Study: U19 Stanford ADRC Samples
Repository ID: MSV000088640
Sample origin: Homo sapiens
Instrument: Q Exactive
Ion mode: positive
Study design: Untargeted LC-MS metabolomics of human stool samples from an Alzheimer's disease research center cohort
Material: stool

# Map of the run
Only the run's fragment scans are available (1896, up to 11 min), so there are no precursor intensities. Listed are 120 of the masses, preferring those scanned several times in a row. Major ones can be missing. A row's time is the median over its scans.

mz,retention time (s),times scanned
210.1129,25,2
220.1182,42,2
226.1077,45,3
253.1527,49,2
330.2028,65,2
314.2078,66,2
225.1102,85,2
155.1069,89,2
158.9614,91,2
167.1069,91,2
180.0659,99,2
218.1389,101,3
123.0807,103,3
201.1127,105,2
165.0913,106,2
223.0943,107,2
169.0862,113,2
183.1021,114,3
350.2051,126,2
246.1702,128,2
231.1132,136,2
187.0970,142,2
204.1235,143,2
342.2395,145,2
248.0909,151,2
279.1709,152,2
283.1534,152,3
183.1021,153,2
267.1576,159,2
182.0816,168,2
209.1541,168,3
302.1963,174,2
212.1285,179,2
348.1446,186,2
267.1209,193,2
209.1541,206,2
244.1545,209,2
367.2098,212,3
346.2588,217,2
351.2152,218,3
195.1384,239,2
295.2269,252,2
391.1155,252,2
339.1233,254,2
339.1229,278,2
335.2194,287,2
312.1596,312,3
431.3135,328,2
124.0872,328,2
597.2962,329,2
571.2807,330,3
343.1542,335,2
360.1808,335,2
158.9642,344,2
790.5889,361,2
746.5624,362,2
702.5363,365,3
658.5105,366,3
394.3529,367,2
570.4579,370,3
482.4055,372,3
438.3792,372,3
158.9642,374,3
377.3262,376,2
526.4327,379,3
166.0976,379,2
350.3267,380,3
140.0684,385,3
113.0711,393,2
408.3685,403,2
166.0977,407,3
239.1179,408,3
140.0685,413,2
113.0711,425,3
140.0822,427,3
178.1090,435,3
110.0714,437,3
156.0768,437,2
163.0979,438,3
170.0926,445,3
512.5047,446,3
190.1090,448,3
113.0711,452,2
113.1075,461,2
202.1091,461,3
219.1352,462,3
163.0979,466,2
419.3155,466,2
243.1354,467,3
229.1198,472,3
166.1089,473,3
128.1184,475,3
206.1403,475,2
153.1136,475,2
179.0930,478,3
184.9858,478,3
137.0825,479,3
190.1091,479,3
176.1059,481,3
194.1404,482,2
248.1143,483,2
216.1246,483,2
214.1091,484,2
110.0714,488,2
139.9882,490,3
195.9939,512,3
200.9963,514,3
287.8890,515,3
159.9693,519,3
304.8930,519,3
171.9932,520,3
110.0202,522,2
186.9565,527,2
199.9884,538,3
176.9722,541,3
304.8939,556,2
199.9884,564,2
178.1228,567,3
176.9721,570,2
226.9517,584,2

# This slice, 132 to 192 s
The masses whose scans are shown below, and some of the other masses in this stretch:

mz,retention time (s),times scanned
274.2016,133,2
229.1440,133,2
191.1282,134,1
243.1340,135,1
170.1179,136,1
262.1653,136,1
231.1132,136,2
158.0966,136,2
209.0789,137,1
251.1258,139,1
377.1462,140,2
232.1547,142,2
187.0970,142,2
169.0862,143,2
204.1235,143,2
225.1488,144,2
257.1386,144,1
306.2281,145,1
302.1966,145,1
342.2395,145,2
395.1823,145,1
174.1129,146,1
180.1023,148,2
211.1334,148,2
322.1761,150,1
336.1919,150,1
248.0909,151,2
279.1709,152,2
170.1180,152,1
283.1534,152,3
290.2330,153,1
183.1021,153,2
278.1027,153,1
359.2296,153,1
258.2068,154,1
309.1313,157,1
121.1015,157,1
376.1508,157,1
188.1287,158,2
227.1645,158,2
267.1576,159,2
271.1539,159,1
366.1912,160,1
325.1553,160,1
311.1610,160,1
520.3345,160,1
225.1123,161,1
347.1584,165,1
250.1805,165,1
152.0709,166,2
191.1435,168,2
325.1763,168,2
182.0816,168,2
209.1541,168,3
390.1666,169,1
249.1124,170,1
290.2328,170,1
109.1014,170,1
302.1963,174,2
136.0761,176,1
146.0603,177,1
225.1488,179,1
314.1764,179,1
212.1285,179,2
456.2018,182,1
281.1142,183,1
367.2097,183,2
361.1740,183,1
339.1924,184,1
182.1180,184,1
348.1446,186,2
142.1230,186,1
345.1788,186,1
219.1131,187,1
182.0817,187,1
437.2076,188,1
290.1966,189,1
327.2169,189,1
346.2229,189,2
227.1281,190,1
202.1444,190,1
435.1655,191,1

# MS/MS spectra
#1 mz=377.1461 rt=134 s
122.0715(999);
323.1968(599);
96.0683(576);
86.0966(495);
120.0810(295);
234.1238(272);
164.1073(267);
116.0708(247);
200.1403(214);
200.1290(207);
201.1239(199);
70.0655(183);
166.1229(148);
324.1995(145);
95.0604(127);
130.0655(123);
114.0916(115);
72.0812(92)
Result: Low-mass fragments fit 166.1229 C10H16NO+, 164.1073 C10H14NO+, 130.0655 C9H8N+, 122.0715 C6H8N3+, 120.0810 C8H10N+, 116.0708 C5H10NO2+, 114.0916 C6H12NO+, 95.0604 C5H7N2+, 86.0966 C5H12N+, 72.0812 C4H10N+, 70.0655 C4H8N+. Commonly read as 120.0810 (phenylalanine immonium), 86.0966 (leucine or isoleucine immonium), 70.0655 (proline immonium), though other structures fit.

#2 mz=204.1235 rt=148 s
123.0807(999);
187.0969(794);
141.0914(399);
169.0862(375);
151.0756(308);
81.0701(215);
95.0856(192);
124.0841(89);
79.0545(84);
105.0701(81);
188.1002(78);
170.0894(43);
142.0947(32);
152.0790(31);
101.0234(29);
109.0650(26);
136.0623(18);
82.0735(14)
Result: Composition C9H18NO4+; not identified further.
Peak formulas, by exact mass:
  79.0545 C6H7+
  81.0701 C6H9+ (loss of C3H9NO4)
  95.0856 C7H11+ (loss of C2H7NO4)
  105.0701 C8H9+
  123.0807 C8H11O+
  141.0914 C8H13O2+ (loss of CH5NO2)
  151.0756 C9H11O2+ (loss of 2 H2O + NH3)
  169.0862 C9H13O3+ (loss of H2O + NH3)
  187.0969 C9H15O4+ (loss of NH3)

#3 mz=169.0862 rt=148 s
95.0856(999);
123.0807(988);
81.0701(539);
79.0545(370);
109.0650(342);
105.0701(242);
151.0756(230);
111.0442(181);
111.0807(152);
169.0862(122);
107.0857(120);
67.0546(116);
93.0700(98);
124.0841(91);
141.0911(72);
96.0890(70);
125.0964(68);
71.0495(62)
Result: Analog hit: Terrein | CCCC1CC(=O)C(=O)C1=O | [M+H]+ | delta +14.0157 | +CH2. That gives C9H12O3 ([M+H]+). The scaffold is a hypothesis.
Peak formulas, by exact mass:
  67.0546 C5H7+ (loss of C4H6O3)
  71.0495 C4H7O+ (loss of C5H6O2)
  79.0545 C6H7+ (loss of C3H6O3)
  81.0701 C6H9+ (loss of C3H4O3)
  93.0700 C7H9+ (loss of C2H4O3)
  95.0856 C7H11+ (loss of C2H2O3)
  105.0701 C8H9+ (loss of CH2O2 + H2O)
  107.0857 C8H11+ (loss of CH2O3)
  109.0650 C7H9O+ (loss of C2H4O2)
  111.0442 C6H7O2+ (loss of C3H6O)
  111.0807 C7H11O+ (loss of C2H2O2)
  123.0807 C8H11O+ (loss of CH2O2)
  141.0911 C8H13O2+ (loss of CO)
  151.0756 C9H11O2+ (loss of H2O)
  169.0862 precursor

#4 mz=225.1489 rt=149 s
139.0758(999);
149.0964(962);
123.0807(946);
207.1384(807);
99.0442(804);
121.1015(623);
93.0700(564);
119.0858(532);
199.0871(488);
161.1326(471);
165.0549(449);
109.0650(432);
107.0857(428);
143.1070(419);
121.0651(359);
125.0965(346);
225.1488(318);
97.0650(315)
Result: Composition C13H21O3+; not identified further.
Peak formulas, by exact mass:
  93.0700 C7H9+ (loss of C6H12O3)
  97.0650 C6H9O+ (loss of C7H12O2)
  99.0442 C5H7O2+ (loss of C8H14O)
  107.0857 C8H11+ (loss of C5H10O3)
  109.0650 C7H9O+ (loss of C6H12O2)
  119.0858 C9H11+ (loss of C4H10O3)
  121.0651 C8H9O+ (loss of C5H12O2)
  121.1015 C9H13+ (loss of C4H8O3)
  123.0807 C8H11O+ (loss of C5H10O2)
  125.0965 C8H13O+ (loss of C5H8O2)
  139.0758 C8H11O2+ (loss of C5H10O)
  143.1070 C8H15O2+ (loss of C5H6O)
  149.0964 C10H13O+ (loss of C3H8O2)
  161.1326 C12H17+ (loss of CH2O2 + H2O)
  207.1384 C13H19O2+ (loss of H2O)
  225.1488 precursor

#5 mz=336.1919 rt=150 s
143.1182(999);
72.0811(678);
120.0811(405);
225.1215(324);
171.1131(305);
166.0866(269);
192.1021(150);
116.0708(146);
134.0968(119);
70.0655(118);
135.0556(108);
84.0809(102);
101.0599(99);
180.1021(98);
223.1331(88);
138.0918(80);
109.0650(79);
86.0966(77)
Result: Likely formula C17H25N3O4 ([M+H]+, ion C17H26N3O4+).
Peak formulas, by exact mass:
  70.0655 C4H8N+
  72.0811 C4H10N+
  84.0809 C5H10N+
  86.0966 C5H12N+
  101.0599 C5H9O2+
  109.0650 C7H9O+
  116.0708 C5H10NO2+
  120.0811 C8H10N+
  134.0968 C9H12N+
  135.0556 C7H7N2O+
  138.0918 C8H12NO+ (loss of C9H14N2O3)
  143.1182 C7H15N2O+ (loss of C10H11NO3)
  166.0866 C9H12NO2+ (loss of C8H14N2O2)
  171.1131 C8H15N2O2+ (loss of C9H11NO2)
  180.1021 C10H14NO2+ (loss of C7H12N2O2)
  192.1021 C11H14NO2+ (loss of C6H12N2O2)
  223.1331 C13H19O3+ (loss of C4H7N3O)
Possible structures for C17H25N3O4 [M+H]+ (probability):
  Val-Ala-Phe, CC(NC(=O)C(N)C(C)C)C(=O)NC(Cc1ccccc1)C(=O)O: 6%
  Ala-Val-Phe, CC(N)C(=O)NC(C(=O)NC(Cc1ccccc1)C(=O)O)C(C)C: 4%
  not listed: 90%

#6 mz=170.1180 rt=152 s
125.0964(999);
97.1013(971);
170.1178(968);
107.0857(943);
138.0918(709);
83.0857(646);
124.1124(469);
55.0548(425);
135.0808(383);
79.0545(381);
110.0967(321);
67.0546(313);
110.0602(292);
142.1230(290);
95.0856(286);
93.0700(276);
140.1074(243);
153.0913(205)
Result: Composition C9H16NO2+; not identified further.
Peak formulas, by exact mass:
  55.0548 C4H7+ (loss of C5H9NO2)
  67.0546 C5H7+ (loss of C4H9NO2)
  79.0545 C6H7+ (loss of C3H9NO2)
  83.0857 C6H11+ (loss of C3H5NO2)
  93.0700 C7H9+ (loss of C2H7NO2)
  95.0856 C7H11+ (loss of C2H5NO2)
  97.1013 C7H13+ (loss of C2H3NO2)
  107.0857 C8H11+ (loss of CH5NO2)
  110.0602 C6H8NO+ (loss of C3H8O)
  110.0967 C7H12N+ (loss of C2H4O2)
  124.1124 C8H14N+ (loss of CH2O2)
  125.0964 C8H13O+ (loss of CH3NO)
  135.0808 C9H11O+ (loss of H2O + NH3)
  138.0918 C8H12NO+ (loss of CH4O)
  140.1074 C8H14NO+ (loss of CH2O)
  142.1230 C8H16NO+ (loss of CO)
  153.0913 C9H13O2+ (loss of NH3)
  170.1178 precursor

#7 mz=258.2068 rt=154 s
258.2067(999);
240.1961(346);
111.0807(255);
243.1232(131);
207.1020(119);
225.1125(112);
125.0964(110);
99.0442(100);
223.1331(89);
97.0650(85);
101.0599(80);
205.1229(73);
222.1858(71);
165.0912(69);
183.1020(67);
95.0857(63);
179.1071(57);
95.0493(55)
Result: Likely formula C14H27NO3 ([M+H]+, ion C14H28NO3+).
Peak formulas, by exact mass:
  95.0493 C6H7O+
  95.0857 C7H11+ (loss of C7H17NO3)
  97.0650 C6H9O+ (loss of C8H19NO2)
  99.0442 C5H7O2+ (loss of C9H21NO)
  101.0599 C5H9O2+ (loss of C9H19NO)
  111.0807 C7H11O+ (loss of C7H17NO2)
  125.0964 C8H13O+ (loss of C6H15NO2)
  222.1858 C14H24NO+ (loss of 2 H2O)
  240.1961 C14H26NO2+ (loss of H2O)
  258.2067 precursor
Possible structures for C14H27NO3 [M+H]+ (probability):
  CC1NC(CCCCCCCC(=O)O)CCC1O: 12%
  not listed: 88%

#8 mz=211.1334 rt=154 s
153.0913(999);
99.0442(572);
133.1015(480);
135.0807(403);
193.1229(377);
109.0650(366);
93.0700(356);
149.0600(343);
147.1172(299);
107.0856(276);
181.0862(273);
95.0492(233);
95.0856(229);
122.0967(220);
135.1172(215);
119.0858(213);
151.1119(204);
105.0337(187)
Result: Level 4: C12H19O3+.
Peak formulas, by exact mass:
  93.0700 C7H9+ (loss of C5H10O3)
  95.0492 C6H7O+ (loss of C6H12O2)
  95.0856 C7H11+ (loss of C5H8O3)
  99.0442 C5H7O2+ (loss of C7H12O)
  105.0337 C7H5O+
  107.0856 C8H11+ (loss of C4H8O3)
  109.0650 C7H9O+ (loss of C5H10O2)
  119.0858 C9H11+ (loss of C3H8O3)
  133.1015 C10H13+ (loss of C2H6O3)
  135.0807 C9H11O+ (loss of C3H8O2)
  135.1172 C10H15+ (loss of C2H4O3)
  147.1172 C11H15+ (loss of CH2O2 + H2O)
  149.0600 C9H9O2+
  151.1119 C10H15O+ (loss of C2H4O2)
  153.0913 C9H13O2+ (loss of C3H6O)
  181.0862 C10H13O3+ (loss of C2H6)
  193.1229 C12H17O2+ (loss of H2O)

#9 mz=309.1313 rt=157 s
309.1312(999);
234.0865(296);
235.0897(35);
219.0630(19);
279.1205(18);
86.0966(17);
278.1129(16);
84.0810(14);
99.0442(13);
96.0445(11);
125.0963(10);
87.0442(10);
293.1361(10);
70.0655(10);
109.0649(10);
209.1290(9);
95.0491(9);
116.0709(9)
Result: Likely formula C14H22O6 ([M+Na]+, ion C14H22NaO6+).
Peak formulas, by exact mass:
  99.0442 C5H7O2+
  219.0630 C10H12NaO4+ (loss of C4H10O2)
  234.0865 C11H15NaO4+•
  279.1205 C13H20NaO5+ (loss of CH2O)
  309.1312 precursor
Possible structures for C14H22O6 [M+Na]+ (probability):
  COc1cc(CCCO)cc(OC)c1OC(CO)CO: 34%
  not listed: 66%

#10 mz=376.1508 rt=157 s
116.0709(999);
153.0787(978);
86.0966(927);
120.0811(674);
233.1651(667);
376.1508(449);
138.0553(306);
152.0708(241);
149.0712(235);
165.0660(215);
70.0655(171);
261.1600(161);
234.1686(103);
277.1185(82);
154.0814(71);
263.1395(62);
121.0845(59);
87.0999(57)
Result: Tentative composition C18H22N3O6+.
Peak formulas, by exact mass:
  70.0655 C4H8N+
  86.0966 C5H12N+
  116.0709 C5H10NO2+
  120.0811 C8H10N+
  138.0553 C7H8NO2+
  149.0712 C8H9N2O+
  152.0708 C8H10NO2+
  153.0787 C8H11NO2+•
  165.0660 C8H9N2O2+
  261.1600 C15H21N2O2+ (loss of C3HNO4)
  263.1395 C14H19N2O3+ (loss of C4H3NO3)
  277.1185 C14H17N2O4+ (loss of C4H5NO2)
  376.1508 precursor

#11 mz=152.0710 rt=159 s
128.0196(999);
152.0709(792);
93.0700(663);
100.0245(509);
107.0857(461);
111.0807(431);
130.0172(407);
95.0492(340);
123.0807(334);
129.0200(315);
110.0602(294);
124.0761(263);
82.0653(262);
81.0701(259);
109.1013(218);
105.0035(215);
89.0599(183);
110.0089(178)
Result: Likely formula C8H9NO2 ([M+H]+, ion C8H10NO2+). Some main peaks are unassigned, so the spectrum may be mixed.

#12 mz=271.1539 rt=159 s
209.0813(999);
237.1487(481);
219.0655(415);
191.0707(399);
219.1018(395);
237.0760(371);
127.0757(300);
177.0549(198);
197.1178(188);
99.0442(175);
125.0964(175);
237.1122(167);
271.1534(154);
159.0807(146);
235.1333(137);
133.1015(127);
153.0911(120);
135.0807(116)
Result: Tentative composition C14H23O5+. A better scan would help confirm this.
Peak formulas, by exact mass:
  99.0442 C5H7O2+ (loss of C9H16O3)
  125.0964 C8H13O+ (loss of C6H10O4)
  127.0757 C7H11O2+ (loss of C7H12O3)
  133.1015 C10H13+ (loss of C4H10O5)
  135.0807 C9H11O+ (loss of C5H12O4)
  153.0911 C9H13O2+ (loss of C5H10O3)
  159.0807 C11H11O+
  191.0707 C11H11O3+
  197.1178 C11H17O3+ (loss of C3H6O2)
  209.0813 C11H13O4+
  219.1018 C13H15O3+
  235.1333 C14H19O3+ (loss of 2 H2O)
  237.1122 C13H17O4+
  271.1534 precursor

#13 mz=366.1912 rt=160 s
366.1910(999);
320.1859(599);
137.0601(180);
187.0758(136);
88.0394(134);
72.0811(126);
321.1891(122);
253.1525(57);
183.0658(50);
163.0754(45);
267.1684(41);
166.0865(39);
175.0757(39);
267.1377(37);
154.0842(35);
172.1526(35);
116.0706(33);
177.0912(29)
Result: Likely formula C19H27NO6 ([M+H]+, ion C19H28NO6+).
Peak formulas, by exact mass:
  72.0811 C4H10N+
  88.0394 C3H6NO2+
  116.0706 C5H10NO2+
  137.0601 C8H9O2+
  163.0754 C10H11O2+
  166.0865 C9H12NO2+
  175.0757 C11H11O2+ (loss of C8H17NO4)
  177.0912 C11H13O2+ (loss of C8H15NO4)
  183.0658 C9H11O4+ (loss of C10H17NO2)
  187.0758 C12H11O2+ (loss of C7H17NO4)
  267.1377 C18H19O2+
  320.1859 C18H26NO4+ (loss of CH2O2)
  366.1910 precursor

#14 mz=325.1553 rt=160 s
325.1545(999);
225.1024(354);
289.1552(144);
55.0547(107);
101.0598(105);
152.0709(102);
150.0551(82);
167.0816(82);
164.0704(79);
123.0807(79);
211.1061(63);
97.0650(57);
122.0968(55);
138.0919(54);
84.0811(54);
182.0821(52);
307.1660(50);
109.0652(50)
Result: Tentative composition C19H21N2O3+.
Peak formulas, by exact mass:
  55.0547 C4H7+
  84.0811 C5H10N+
  97.0650 C6H9O+
  101.0598 C5H9O2+
  109.0652 C7H9O+
  122.0968 C8H12N+
  123.0807 C8H11O+
  138.0919 C8H12NO+ (loss of C11H9NO2)
  150.0551 C8H8NO2+ (loss of C11H13NO)
  152.0709 C8H10NO2+ (loss of C11H11NO)
  164.0704 C9H10NO2+ (loss of C10H11NO)
  167.0816 C8H11N2O2+ (loss of C11H10O)
  182.0821 C9H12NO3+ (loss of C10H9N)
  225.1024 C14H13N2O+ (loss of C5H8O2)
  325.1545 precursor

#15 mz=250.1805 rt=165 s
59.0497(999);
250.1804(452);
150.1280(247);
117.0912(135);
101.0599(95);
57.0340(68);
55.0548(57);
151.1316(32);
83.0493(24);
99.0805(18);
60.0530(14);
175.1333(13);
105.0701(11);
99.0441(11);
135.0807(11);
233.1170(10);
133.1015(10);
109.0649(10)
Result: Composition C15H24NO2+; not identified further.
Peak formulas, by exact mass:
  55.0548 C4H7+ (loss of C11H17NO2)
  57.0340 C3H5O+ (loss of C12H19NO)
  59.0497 C3H7O+ (loss of C12H17NO)
  101.0599 C5H9O2+ (loss of C10H15N)
  117.0912 C6H13O2+ (loss of C9H11N)
  150.1280 C10H16N+ (loss of C5H8O2)
  250.1804 precursor

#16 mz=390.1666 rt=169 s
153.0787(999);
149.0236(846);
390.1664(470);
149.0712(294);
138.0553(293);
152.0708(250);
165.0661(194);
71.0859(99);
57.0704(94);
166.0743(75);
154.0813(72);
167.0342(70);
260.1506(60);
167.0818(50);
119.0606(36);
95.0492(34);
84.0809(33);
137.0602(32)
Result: Formula C19H23N3O6 ([M+H]+), rings plus double bonds: 10. No structure assigned.
Peak formulas, by exact mass:
  57.0704 C4H9+
  71.0859 C5H11+
  138.0553 C7H8NO2+
  149.0236 C8H5O3+
  149.0712 C8H9N2O+
  152.0708 C8H10NO2+
  153.0787 C8H11NO2+•
  165.0661 C8H9N2O2+
  167.0342 C8H7O4+
  167.0818 C8H11N2O2+
  390.1664 precursor

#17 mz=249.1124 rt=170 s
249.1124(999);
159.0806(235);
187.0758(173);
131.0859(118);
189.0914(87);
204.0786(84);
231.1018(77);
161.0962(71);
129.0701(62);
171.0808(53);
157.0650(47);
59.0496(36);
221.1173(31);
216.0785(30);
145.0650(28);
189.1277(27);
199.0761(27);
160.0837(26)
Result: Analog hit: 1-[3-hydroxy-2-(2-hydroxypropan-2-yl)-2,3-dihydro-1-benzofuran-5-yl]ethanone | CC(=O)c1ccc2c(c1)C(O)C(C(C)(C)O)O2 | [M+H-H2O]+ | delta +30.0106 | +CH2O. Ion formula C14H17O4+. The formula is firmer than the structure.
Peak formulas, by exact mass:
  129.0701 C10H9+ (loss of C4H8O4)
  131.0859 C10H11+ (loss of C4H6O4)
  145.0650 C10H9O+ (loss of C4H8O3)
  157.0650 C11H9O+ (loss of C3H8O3)
  159.0806 C11H11O+ (loss of C3H6O3)
  161.0962 C11H13O+ (loss of C3H4O3)
  171.0808 C12H11O+ (loss of C2H6O3)
  187.0758 C12H11O2+ (loss of C2H6O2)
  189.0914 C12H13O2+ (loss of C2H4O2)
  199.0761 C13H11O2+
  204.0786 C12H12O3+•
  216.0785 C13H12O3+•
  231.1018 C14H15O3+ (loss of H2O)
  249.1124 precursor

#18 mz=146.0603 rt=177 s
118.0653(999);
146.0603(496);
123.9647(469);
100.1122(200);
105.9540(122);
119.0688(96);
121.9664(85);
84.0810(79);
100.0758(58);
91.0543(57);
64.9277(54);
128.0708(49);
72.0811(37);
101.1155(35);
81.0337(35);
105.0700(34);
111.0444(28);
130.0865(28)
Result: Composition C9H8NO+; not identified further.
Peak formulas, by exact mass:
  91.0543 C7H7+ (loss of C2HNO)
  118.0653 C8H8N+ (loss of CO)
  146.0603 precursor

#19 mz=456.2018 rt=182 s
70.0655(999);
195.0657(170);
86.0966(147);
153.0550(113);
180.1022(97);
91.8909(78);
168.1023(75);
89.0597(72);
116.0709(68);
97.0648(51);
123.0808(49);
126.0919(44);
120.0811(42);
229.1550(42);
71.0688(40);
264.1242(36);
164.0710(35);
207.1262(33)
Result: Tentative composition C25H30NO7+.
Peak formulas, by exact mass:
  70.0655 C4H8N+
  86.0966 C5H12N+
  97.0648 C6H9O+
  116.0709 C5H10NO2+
  120.0811 C8H10N+
  123.0808 C8H11O+
  126.0919 C7H12NO+
  153.0550 C8H9O3+
  168.1023 C9H14NO2+
  180.1022 C10H14NO2+
  195.0657 C10H11O4+

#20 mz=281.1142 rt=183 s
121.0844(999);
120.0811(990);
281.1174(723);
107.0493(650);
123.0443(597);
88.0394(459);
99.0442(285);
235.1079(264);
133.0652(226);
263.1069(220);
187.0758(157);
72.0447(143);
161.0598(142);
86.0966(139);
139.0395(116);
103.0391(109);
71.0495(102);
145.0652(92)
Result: Neutral losses: CH2O2 to 235.1079. Low-mass fragments fit 139.0395 C7H7O3+, 123.0443 C7H7O2+, 120.0811 C8H10N+, 107.0493 C7H7O+, 103.0391 C4H7O3+, 99.0442 C5H7O2+, 88.0394 C3H6NO2+, 86.0966 C5H12N+, 72.0447 C3H6NO+, 71.0495 C4H7O+. Commonly read as 120.0811 (phenylalanine immonium), though other structures fit.

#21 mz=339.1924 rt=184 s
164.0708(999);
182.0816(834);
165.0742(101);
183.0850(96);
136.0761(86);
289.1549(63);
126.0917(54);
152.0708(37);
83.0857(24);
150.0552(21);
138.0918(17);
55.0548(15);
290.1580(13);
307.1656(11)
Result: Low-mass fragments fit 136.0761 C8H10NO+, 126.0917 C7H12NO+. Tentative formulas, best first: C17H27N2O5+, score 0.38.

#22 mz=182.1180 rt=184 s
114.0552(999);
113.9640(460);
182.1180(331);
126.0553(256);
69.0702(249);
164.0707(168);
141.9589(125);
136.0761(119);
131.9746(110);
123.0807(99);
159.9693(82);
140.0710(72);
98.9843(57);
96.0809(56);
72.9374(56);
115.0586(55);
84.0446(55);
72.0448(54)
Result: Likely formula C10H15NO2 ([M+H]+, ion C10H16NO2+).
Peak formulas, by exact mass:
  69.0702 C5H9+ (loss of C5H7NO2)
  72.0448 C3H6NO+ (loss of C7H10O)
  84.0446 C4H6NO+ (loss of C6H10O)
  96.0809 C6H10N+ (loss of C4H6O2)
  114.0552 C5H8NO2+ (loss of C5H8)
  123.0807 C8H11O+ (loss of C2H5NO)
  126.0553 C6H8NO2+ (loss of C4H8)
  136.0761 C8H10NO+ (loss of C2H6O)
  140.0710 C7H10NO2+ (loss of C3H6)
  182.1180 precursor

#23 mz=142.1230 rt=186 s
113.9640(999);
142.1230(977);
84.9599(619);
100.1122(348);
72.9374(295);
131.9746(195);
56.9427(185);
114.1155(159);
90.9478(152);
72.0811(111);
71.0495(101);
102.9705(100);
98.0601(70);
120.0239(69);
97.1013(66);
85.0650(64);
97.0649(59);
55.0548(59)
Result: Tentative composition C8H16NO+. This spectrum alone may not be enough to confirm it. Some main peaks are unassigned, so the spectrum may be mixed.

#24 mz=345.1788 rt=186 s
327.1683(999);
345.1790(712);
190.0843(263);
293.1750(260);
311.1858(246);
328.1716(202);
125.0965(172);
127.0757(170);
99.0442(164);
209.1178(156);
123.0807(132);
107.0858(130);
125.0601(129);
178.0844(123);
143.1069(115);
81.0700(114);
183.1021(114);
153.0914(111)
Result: Neutral losses: H2O to 327.1683. Low-mass fragments fit 153.0914 C9H13O2+, 143.1069 C8H15O2+, 127.0757 C7H11O2+, 125.0965 C8H13O+, 125.0601 C7H9O2+, 123.0807 C8H11O+, 107.0858 C8H11+, 99.0442 C5H7O2+, 81.0700 C6H9+. Tentative formulas, best first: C17H26N2NaO4+, score 0.24.

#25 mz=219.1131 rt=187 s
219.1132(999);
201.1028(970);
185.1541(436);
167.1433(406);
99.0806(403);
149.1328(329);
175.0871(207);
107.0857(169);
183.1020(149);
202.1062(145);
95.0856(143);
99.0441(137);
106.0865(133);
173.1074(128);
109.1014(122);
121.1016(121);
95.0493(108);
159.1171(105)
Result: Likely formula C12H14N2O2 ([M+H]+, ion C12H15N2O2+).
Peak formulas, by exact mass:
  95.0493 C6H7O+ (loss of C6H8N2O)
  95.0856 C7H11+ (loss of C5H4N2O2)
  99.0441 C5H7O2+ (loss of C7H8N2)
  99.0806 C6H11O+ (loss of C6H4N2O)
  107.0857 C8H11+ (loss of C4H4N2O2)
  109.1014 C8H13+ (loss of C4H2N2O2)
  121.1016 C9H13+ (loss of C3H2N2O2)
  173.1074 C11H13N2+ (loss of CH2O2)
  175.0871 C10H11N2O+ (loss of C2H4O)
  201.1028 C12H13N2O+ (loss of H2O)
  219.1132 precursor

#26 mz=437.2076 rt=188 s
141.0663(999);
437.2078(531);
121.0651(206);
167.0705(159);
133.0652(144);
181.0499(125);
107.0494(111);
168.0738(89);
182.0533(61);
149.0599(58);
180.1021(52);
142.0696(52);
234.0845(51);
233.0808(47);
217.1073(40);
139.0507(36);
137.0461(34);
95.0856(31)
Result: Tentative composition C25H29N2O5+.
Peak formulas, by exact mass:
  107.0494 C7H7O+
  121.0651 C8H9O+
  133.0652 C9H9O+
  141.0663 C6H9N2O2+
  149.0599 C9H9O2+
  167.0705 C9H11O3+
  180.1021 C10H14NO2+
  181.0499 C9H9O4+
  217.1073 C10H17O5+
  233.0808 C13H13O4+
  437.2078 precursor

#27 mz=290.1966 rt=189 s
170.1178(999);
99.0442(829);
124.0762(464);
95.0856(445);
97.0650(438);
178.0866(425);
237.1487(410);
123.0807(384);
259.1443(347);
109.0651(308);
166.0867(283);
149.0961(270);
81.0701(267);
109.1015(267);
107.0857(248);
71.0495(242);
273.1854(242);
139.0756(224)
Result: Tentative composition C14H28NO5+.
Peak formulas, by exact mass:
  71.0495 C4H7O+
  81.0701 C6H9+
  95.0856 C7H11+ (loss of C7H17NO5)
  97.0650 C6H9O+ (loss of C8H19NO4)
  99.0442 C5H7O2+ (loss of C9H21NO3)
  107.0857 C8H11+
  109.0651 C7H9O+
  109.1015 C8H13+ (loss of C6H15NO5)
  123.0807 C8H11O+
  139.0756 C8H11O2+
  149.0961 C10H13O+
  170.1178 C9H16NO2+ (loss of C5H12O3)
  237.1487 C14H21O3+ (loss of 2 H2O + NH3)

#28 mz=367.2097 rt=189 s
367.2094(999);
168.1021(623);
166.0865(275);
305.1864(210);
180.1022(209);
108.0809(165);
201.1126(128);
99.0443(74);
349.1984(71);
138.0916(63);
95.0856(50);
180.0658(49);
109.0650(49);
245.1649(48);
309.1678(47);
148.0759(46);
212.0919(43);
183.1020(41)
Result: Tentative composition C18H32NaO6+. A better scan would help confirm this. Some main peaks are unassigned, so the spectrum may be mixed.

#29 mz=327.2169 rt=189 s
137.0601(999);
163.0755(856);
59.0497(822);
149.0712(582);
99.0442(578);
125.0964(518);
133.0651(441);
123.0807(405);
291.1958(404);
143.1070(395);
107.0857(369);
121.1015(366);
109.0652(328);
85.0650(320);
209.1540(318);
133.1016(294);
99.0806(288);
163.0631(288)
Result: Likely formula C18H30O5 ([M+H]+, ion C18H31O5+).
Peak formulas, by exact mass:
  59.0497 C3H7O+
  85.0650 C5H9O+
  99.0442 C5H7O2+
  99.0806 C6H11O+
  107.0857 C8H11+
  109.0652 C7H9O+
  121.1015 C9H13+
  123.0807 C8H11O+
  125.0964 C8H13O+
  133.0651 C9H9O+
  133.1016 C10H13+ (loss of C8H18O5)
  137.0601 C8H9O2+ (loss of C10H22O3)
  143.1070 C8H15O2+ (loss of C10H16O3)
  163.0755 C10H11O2+
  209.1540 C13H21O2+ (loss of C5H10O3)
  291.1958 C18H27O3+ (loss of 2 H2O)

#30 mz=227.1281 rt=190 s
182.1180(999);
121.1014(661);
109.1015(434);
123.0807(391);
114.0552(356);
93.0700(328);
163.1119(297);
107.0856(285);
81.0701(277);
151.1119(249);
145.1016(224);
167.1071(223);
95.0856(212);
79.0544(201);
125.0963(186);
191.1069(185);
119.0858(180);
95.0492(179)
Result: Composition C12H19O4+; not identified further. May be an in-source fragment.
Peak formulas, by exact mass:
  79.0544 C6H7+ (loss of C6H12O4)
  81.0701 C6H9+ (loss of C6H10O4)
  93.0700 C7H9+ (loss of C5H10O4)
  95.0492 C6H7O+ (loss of C6H12O3)
  95.0856 C7H11+ (loss of C5H8O4)
  107.0856 C8H11+ (loss of C4H8O4)
  109.1015 C8H13+ (loss of C4H6O4)
  119.0858 C9H11+ (loss of C3H8O4)
  121.1014 C9H13+ (loss of C3H6O4)
  123.0807 C8H11O+ (loss of C4H8O3)
  125.0963 C8H13O+ (loss of C4H6O3)
  145.1016 C11H13+
  151.1119 C10H15O+ (loss of C2H4O3)
  163.1119 C11H15O+ (loss of CH2O2 + H2O)
  167.1071 C10H15O2+ (loss of C2H4O2)
  191.1069 C12H15O2+ (loss of 2 H2O)

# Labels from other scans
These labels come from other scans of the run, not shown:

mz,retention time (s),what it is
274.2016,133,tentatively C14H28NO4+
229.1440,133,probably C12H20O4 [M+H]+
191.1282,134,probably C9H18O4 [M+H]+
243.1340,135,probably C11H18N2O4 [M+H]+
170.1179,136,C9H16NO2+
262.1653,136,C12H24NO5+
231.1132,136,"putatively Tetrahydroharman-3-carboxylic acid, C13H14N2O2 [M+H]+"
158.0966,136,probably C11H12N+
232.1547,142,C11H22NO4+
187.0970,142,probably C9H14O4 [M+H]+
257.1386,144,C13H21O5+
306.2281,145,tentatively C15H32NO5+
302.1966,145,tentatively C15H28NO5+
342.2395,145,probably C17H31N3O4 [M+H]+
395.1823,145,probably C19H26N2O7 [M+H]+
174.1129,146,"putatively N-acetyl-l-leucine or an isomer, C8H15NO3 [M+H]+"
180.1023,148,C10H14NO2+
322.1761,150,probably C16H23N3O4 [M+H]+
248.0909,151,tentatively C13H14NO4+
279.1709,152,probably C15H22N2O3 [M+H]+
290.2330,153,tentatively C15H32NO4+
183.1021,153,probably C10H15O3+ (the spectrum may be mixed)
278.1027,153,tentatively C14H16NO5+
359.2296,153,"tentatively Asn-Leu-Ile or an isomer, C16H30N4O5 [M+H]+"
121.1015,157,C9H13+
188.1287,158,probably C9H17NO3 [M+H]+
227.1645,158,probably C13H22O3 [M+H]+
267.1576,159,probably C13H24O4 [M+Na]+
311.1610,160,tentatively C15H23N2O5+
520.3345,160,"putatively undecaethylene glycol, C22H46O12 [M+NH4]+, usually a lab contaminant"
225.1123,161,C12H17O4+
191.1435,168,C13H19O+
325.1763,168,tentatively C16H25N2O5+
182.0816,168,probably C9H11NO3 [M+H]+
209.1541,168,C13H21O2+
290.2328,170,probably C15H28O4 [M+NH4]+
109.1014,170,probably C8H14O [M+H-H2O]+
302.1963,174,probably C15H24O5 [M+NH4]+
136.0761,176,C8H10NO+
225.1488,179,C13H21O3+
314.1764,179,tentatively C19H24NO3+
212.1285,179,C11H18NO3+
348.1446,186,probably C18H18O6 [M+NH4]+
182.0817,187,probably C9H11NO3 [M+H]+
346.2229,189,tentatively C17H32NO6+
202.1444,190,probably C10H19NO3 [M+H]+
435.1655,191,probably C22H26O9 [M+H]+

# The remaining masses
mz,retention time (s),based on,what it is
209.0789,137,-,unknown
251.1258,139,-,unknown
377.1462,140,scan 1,unknown
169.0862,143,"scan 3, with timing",probably [M+H-H2O]+ of the molecule that gives 187.0970 (C9H14O4)
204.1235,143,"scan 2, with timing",probably [M+NH4]+ of the molecule that gives 187.0970 (C9H14O4)
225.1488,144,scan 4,C13H21O3+
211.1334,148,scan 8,C12H19O3+
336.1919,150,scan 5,probably C17H25N3O4 [M+H]+
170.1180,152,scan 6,C9H16NO2+
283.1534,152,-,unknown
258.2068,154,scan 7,probably C14H27NO3 [M+H]+
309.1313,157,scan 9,probably C14H22O6 [M+Na]+
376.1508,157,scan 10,tentatively C18H22N3O6+
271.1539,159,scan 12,tentatively C14H23O5+
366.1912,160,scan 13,probably C19H27NO6 [M+H]+
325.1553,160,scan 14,tentatively C19H21N2O3+
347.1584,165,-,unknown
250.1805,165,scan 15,C15H24NO2+
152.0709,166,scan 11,probably C8H9NO2 [M+H]+ (the spectrum may be mixed)
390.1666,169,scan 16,probably C19H23N3O6 [M+H]+
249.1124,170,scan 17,C14H17O4+
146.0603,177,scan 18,C9H8NO+
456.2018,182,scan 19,tentatively C25H30NO7+
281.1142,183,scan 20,unknown
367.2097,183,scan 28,tentatively C18H32NaO6+ (the spectrum may be mixed)
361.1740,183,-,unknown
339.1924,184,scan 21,unknown
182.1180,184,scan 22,probably C10H15NO2 [M+H]+
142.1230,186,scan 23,tentatively C8H16NO+ (the spectrum may be mixed)
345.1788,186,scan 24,unknown
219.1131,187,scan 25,probably C12H14N2O2 [M+H]+
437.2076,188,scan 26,tentatively C25H29N2O5+
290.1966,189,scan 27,tentatively C14H28NO5+
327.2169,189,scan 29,probably C18H30O5 [M+H]+
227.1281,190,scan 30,C12H19O4+

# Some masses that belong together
- At 142 s, 3 masses probably come from one molecule, C9H14O4: 187.0970 [M+H]+, 204.1235 [M+NH4]+ and 169.0862 [M+H-H2O]+.